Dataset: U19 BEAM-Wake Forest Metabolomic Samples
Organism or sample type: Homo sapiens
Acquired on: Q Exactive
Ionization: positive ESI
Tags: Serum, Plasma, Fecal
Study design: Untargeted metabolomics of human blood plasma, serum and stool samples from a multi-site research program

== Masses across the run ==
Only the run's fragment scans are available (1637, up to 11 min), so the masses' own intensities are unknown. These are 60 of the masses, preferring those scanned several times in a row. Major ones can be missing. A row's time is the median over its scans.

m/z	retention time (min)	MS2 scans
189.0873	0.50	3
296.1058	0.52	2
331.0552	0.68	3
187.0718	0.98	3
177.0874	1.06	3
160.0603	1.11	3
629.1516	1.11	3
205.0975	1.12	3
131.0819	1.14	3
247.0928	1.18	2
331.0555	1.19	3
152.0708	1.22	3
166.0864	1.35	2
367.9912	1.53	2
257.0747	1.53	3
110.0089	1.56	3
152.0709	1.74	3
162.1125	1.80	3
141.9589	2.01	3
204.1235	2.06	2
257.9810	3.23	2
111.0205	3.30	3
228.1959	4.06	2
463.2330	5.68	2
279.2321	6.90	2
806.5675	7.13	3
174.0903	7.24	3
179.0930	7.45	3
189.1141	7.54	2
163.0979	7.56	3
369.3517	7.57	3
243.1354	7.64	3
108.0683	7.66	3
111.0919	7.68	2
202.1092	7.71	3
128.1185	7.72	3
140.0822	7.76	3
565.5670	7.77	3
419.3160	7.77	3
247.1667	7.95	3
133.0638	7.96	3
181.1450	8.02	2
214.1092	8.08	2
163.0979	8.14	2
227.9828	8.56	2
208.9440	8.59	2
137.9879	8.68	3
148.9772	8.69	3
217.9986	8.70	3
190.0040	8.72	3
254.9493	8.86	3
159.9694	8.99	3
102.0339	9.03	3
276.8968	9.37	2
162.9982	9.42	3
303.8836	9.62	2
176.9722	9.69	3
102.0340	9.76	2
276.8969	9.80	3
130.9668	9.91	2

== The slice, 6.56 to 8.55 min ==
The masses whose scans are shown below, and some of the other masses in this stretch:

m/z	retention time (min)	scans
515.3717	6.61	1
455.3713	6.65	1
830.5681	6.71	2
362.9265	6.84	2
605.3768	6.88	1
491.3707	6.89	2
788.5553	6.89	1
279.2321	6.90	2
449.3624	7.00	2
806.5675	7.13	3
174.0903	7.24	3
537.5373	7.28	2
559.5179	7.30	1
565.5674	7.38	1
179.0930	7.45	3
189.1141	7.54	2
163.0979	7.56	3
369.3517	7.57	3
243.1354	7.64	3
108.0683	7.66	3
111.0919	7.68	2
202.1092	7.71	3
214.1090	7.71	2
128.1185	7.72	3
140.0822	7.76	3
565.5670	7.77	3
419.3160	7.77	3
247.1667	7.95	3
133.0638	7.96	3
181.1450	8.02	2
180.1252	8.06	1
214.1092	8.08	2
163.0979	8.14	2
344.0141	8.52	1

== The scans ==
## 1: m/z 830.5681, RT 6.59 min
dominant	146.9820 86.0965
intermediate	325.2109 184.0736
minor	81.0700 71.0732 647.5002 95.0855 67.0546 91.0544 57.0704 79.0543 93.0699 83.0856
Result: Best ion formula, uncertain: C46H82NNaO8P+. (p = 0.69).
Assigned peaks: 57.0704 = C4H9+; 67.0546 = C5H7+; 79.0543 = C6H7+; 81.0700 = C6H9+; 83.0856 = C6H11+; 86.0965 = C5H12N+; 91.0544 = C7H7+; 93.0699 = C7H9+; 95.0855 = C7H11+; 146.9820 = C2H5NaO4P+

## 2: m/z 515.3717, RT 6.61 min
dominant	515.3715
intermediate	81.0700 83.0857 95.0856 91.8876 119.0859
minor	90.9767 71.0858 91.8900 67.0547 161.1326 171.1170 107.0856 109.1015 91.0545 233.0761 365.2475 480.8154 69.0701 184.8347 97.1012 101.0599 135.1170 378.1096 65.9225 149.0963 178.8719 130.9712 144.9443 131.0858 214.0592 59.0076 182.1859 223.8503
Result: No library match. No confident formula. Small ions: 171.1170 C13H15+, 161.1326 C12H17+, 149.0963 C10H13O+, 135.1170 C10H15+, 131.0858 C10H11+, 119.0859 C9H11+, 109.1015 C8H13+, 107.0856 C8H11+, 101.0599 C5H9O2+, 97.1012 C7H13+, 95.0856 C7H11+, 91.0545 C7H7+, 83.0857 C6H11+, 81.0700 C6H9+, 71.0858 C5H11+, 69.0701 C5H9+, 67.0547 C5H7+. Commonly read as 91.0545 (benzyl or tropylium), though other structures fit.

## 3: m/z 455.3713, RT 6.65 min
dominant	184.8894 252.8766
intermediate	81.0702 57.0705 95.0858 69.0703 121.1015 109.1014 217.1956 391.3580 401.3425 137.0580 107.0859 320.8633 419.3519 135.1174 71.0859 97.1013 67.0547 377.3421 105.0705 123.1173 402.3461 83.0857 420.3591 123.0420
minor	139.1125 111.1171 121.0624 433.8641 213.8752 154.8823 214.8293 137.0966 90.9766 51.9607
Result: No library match. No confident formula. Small ions: 137.0966 C9H13O+, 135.1174 C10H15+, 123.1173 C9H15+, 121.1015 C9H13+, 111.1171 C8H15+, 109.1014 C8H13+, 107.0859 C8H11+, 105.0705 C8H9+, 97.1013 C7H13+, 95.0858 C7H11+, 83.0857 C6H11+, 81.0702 C6H9+, 71.0859 C5H11+, 69.0703 C5H9+, 67.0547 C5H7+.

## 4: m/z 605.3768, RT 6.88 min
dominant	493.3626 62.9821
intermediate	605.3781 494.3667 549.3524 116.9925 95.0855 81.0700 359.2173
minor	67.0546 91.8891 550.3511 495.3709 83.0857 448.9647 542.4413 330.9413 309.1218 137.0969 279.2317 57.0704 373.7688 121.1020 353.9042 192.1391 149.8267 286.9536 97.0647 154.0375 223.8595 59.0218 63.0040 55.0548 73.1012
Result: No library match. No confident formula. Small ions: 97.0647 C6H9O+, 95.0855 C7H11+, 83.0857 C6H11+, 81.0700 C6H9+, 67.0546 C5H7+, 57.0704 C4H9+.

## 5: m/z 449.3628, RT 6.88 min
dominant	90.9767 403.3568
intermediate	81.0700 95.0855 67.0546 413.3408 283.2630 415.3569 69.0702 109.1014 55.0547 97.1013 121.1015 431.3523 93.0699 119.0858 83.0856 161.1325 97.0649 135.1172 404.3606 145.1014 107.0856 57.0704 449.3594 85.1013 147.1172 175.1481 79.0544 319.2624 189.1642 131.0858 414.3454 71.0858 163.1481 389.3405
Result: The ion is C28H49O4+. A better scan would help confirm this. (p = 0.91).
Assigned peaks: 55.0547 = C4H7+; 57.0704 = C4H9+; 67.0546 = C5H7+; 69.0702 = C5H9+; 71.0858 = C5H11+; 79.0544 = C6H7+; 81.0700 = C6H9+; 83.0856 = C6H11+; 85.1013 = C6H13+; 93.0699 = C7H9+; 95.0855 = C7H11+; 97.0649 = C6H9O+; 97.1013 = C7H13+; 107.0856 = C8H11+; 109.1014 = C8H13+; 119.0858 = C9H11+; 121.1015 = C9H13+; 131.0858 = C10H11+; 135.1172 = C10H15+; 145.1014 = C11H13+; 147.1172 = C11H15+; 161.1325 = C12H17+; 163.1481 = C12H19+; 175.1481 = C13H19+; 189.1642 = C14H21+; 283.2630 = C18H35O2+; 403.3568 = C27H47O2+ loss of CH2O2; 413.3408 = C28H45O2+ loss of 2 H2O; 431.3523 = C28H47O3+ loss of H2O; 449.3594 = C28H49O4+ precursor

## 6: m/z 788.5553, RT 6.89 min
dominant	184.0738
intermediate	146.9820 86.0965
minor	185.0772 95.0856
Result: Best ion formula, uncertain: C44H80NNaO7P+. (p = 0.89).
Assigned peaks: 86.0965 = C5H12N+; 95.0856 = C7H11+; 146.9820 = C2H5NaO4P+

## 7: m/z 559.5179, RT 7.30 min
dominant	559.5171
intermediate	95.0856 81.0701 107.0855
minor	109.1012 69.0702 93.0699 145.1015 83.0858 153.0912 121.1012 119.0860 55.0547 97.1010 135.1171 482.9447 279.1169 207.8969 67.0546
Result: Tentatively N-[2-(hexadecanoylamino)ethyl]hexadecanamide, CCCCCCCCCCCCCCCC(=O)NCCNC(=O)CCCCCCCCCCCCCCC or a related isomer (C34H68N2O2, [M+Na]+). Another ion of the same compound would help confirm this. (p = 0.60).
Assigned peaks: 55.0547 = C4H7+; 67.0546 = C5H7+; 69.0702 = C5H9+; 81.0701 = C6H9+; 83.0858 = C6H11+; 93.0699 = C7H9+; 95.0856 = C7H11+; 97.1010 = C7H13+; 107.0855 = C8H11+; 109.1012 = C8H13+; 119.0860 = C9H11+; 121.1012 = C9H13+; 135.1171 = C10H15+; 145.1015 = C11H13+; 153.0912 = C9H13O2+; 559.5171 = C34H68N2NaO2+ precursor

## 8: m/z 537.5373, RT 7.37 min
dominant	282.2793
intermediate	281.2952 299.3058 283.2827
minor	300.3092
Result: Comes out with scan 7, and together they fit one molecule, C34H68N2O2, as [M+Na]+ there and [M+H]+ here. Tentatively N-[2-(hexadecanoylamino)ethyl]hexadecanamide, CCCCCCCCCCCCCCCC(=O)NCCNC(=O)CCCCCCCCCCCCCCC or a related isomer (C34H68N2O2, [M+H]+). (p = 0.68).
Assigned peaks: 281.2952 = C18H37N2+; 282.2793 = C18H36NO+; 299.3058 = C18H39N2O+

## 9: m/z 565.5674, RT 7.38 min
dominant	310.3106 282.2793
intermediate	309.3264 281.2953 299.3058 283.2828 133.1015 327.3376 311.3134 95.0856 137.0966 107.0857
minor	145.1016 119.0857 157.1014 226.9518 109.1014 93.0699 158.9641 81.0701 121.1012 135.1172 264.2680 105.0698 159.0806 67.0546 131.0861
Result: Likely N-[2-(hexadecanoylamino)ethyl]octadecanamide, CCCCCCCCCCCCCCCCCC(=O)NCCNC(=O)CCCCCCCCCCCCCCC or a close isomer (C36H72N2O2, [M+H]+). (p = 0.70).
Assigned peaks: 67.0546 = C5H7+; 81.0701 = C6H9+; 93.0699 = C7H9+; 95.0856 = C7H11+; 105.0698 = C8H9+; 107.0857 = C8H11+; 109.1014 = C8H13+; 119.0857 = C9H11+; 121.1012 = C9H13+; 131.0861 = C10H11+; 133.1015 = C10H13+; 135.1172 = C10H15+; 137.0966 = C9H13O+; 145.1016 = C11H13+; 157.1014 = C12H13+; 264.2680 = C18H34N+; 281.2953 = C18H37N2+; 282.2793 = C18H36NO+; 299.3058 = C18H39N2O+; 309.3264 = C20H41N2+; 310.3106 = C20H40NO+; 327.3376 = C20H43N2O+

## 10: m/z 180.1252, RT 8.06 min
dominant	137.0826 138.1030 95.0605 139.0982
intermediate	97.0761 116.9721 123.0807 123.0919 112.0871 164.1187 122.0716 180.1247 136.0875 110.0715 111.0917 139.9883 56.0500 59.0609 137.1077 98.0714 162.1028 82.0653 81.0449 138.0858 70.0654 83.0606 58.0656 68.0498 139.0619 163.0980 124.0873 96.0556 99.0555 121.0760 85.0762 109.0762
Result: Best ion formula, uncertain: C8H14N5+. (p = 0.58).
Assigned peaks: 56.0500 = C3H6N+; 58.0656 = C3H8N+; 59.0609 = C2H7N2+; 68.0498 = C4H6N+; 70.0654 = C4H8N+; 81.0449 = C4H5N2+ loss of C4H9N3; 82.0653 = C5H8N+ loss of C3H6N4; 83.0606 = C4H7N2+ loss of C4H7N3; 85.0762 = C4H9N2+ loss of C4H5N3; 95.0605 = C5H7N2+ loss of C3H7N3; 96.0556 = C4H6N3+ loss of C4H8N2; 97.0761 = C5H9N2+ loss of C3H5N3; 98.0714 = C4H8N3+ loss of C4H6N2; 109.0762 = C6H9N2+ loss of C2H5N3; 110.0715 = C5H8N3+ loss of C3H6N2; 111.0917 = C6H11N2+ loss of C2H3N3; 112.0871 = C5H10N3+ loss of C3H4N2; 121.0760 = C7H9N2+ loss of CH5N3; 122.0716 = C6H8N3+ loss of C2H6N2; 123.0919 = C7H11N2+ loss of CH3N3; 124.0873 = C6H10N3+ loss of C2H4N2; 136.0875 = C7H10N3+ loss of CH4N2; 137.0826 = C6H9N4+ loss of C2H5N; 138.1030 = C7H12N3+ loss of CH2N2; 139.0982 = C6H11N4+ loss of C2H3N; 163.0980 = C8H11N4+ loss of NH3; 180.1247 = C8H14N5+ precursor

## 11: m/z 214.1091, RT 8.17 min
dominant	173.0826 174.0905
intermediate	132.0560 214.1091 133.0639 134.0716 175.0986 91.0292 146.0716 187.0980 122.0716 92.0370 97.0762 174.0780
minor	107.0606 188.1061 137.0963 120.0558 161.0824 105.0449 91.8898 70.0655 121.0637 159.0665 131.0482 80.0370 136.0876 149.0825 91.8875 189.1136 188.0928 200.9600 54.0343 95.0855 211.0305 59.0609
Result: The ion is C11H12N5+. A better scan would help confirm this. (p = 0.94).
Assigned peaks: 54.0343 = C3H4N+; 59.0609 = C2H7N2+; 70.0655 = C4H8N+; 91.0292 = C5H3N2+; 92.0370 = C5H4N2+•; 97.0762 = C5H9N2+; 105.0449 = C6H5N2+; 107.0606 = C6H7N2+; 120.0558 = C6H6N3+ loss of C5H6N2; 122.0716 = C6H8N3+ loss of C5H4N2; 132.0560 = C7H6N3+ loss of C4H6N2; 133.0639 = C7H7N3+•; 134.0716 = C7H8N3+ loss of C4H4N2; 136.0876 = C7H10N3+ loss of C4H2N2; 146.0716 = C8H8N3+ loss of C3H4N2; 149.0825 = C7H9N4+ loss of C4H3N; 159.0665 = C8H7N4+ loss of C3H5N; 161.0824 = C8H9N4+ loss of C3H3N; 173.0826 = C9H9N4+ loss of C2H3N; 174.0780 = C8H8N5+ loss of C3H4; 174.0905 = C9H10N4+•; 175.0986 = C9H11N4+ loss of C2HN; 187.0980 = C10H11N4+ loss of HCN; 188.0928 = C9H10N5+ loss of C2H2; 214.1091 = C11H12N5+ precursor

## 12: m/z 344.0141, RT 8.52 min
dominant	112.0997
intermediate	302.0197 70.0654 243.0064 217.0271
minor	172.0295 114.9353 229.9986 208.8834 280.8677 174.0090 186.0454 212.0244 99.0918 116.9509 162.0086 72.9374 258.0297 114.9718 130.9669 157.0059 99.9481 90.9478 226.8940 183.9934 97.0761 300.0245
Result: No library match. No confident formula. Small ions: 99.0918 C5H11N2+, 70.0654 C4H8N+.

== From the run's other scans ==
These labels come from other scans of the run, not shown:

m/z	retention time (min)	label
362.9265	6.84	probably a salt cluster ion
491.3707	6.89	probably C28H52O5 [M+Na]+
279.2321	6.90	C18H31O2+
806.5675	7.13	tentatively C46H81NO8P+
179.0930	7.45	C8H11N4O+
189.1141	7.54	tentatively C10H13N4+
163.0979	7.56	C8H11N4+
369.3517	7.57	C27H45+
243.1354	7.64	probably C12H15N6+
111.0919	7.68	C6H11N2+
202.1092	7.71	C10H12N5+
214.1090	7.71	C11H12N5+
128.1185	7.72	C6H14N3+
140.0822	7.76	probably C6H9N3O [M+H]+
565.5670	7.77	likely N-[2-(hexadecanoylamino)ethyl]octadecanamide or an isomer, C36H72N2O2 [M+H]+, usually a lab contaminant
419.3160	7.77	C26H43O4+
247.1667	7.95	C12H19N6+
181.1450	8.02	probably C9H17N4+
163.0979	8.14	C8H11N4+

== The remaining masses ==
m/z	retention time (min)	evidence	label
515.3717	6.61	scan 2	not assigned
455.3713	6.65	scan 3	not assigned
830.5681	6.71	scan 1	tentatively C46H82NNaO8P+
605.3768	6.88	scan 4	not assigned
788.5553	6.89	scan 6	tentatively C44H80NNaO7P+
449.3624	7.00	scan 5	probably C28H49O4+
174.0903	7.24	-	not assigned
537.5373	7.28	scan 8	tentatively N-[2-(hexadecanoylamino)ethyl]hexadecanamide or an isomer, C34H68N2O2 [M+H]+, usually a lab contaminant
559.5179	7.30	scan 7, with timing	probably [M+Na]+ of the molecule that gives 537.5373 (tentatively N-[2-(hexadecanoylamino)ethyl]hexadecanamide or an isomer), usually a lab contaminant
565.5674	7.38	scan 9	likely N-[2-(hexadecanoylamino)ethyl]octadecanamide or an isomer, C36H72N2O2 [M+H]+, usually a lab contaminant
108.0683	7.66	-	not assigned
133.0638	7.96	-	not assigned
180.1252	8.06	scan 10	tentatively C8H14N5+
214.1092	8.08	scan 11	probably C11H12N5+
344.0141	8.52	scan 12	not assigned

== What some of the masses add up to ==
- At 7.28 min, 2 masses probably come from one molecule, tentatively N-[2-(hexadecanoylamino)ethyl]hexadecanamide or an isomer (C34H68N2O2), usually a lab contaminant: 537.5373 [M+H]+ and 559.5179 [M+Na]+.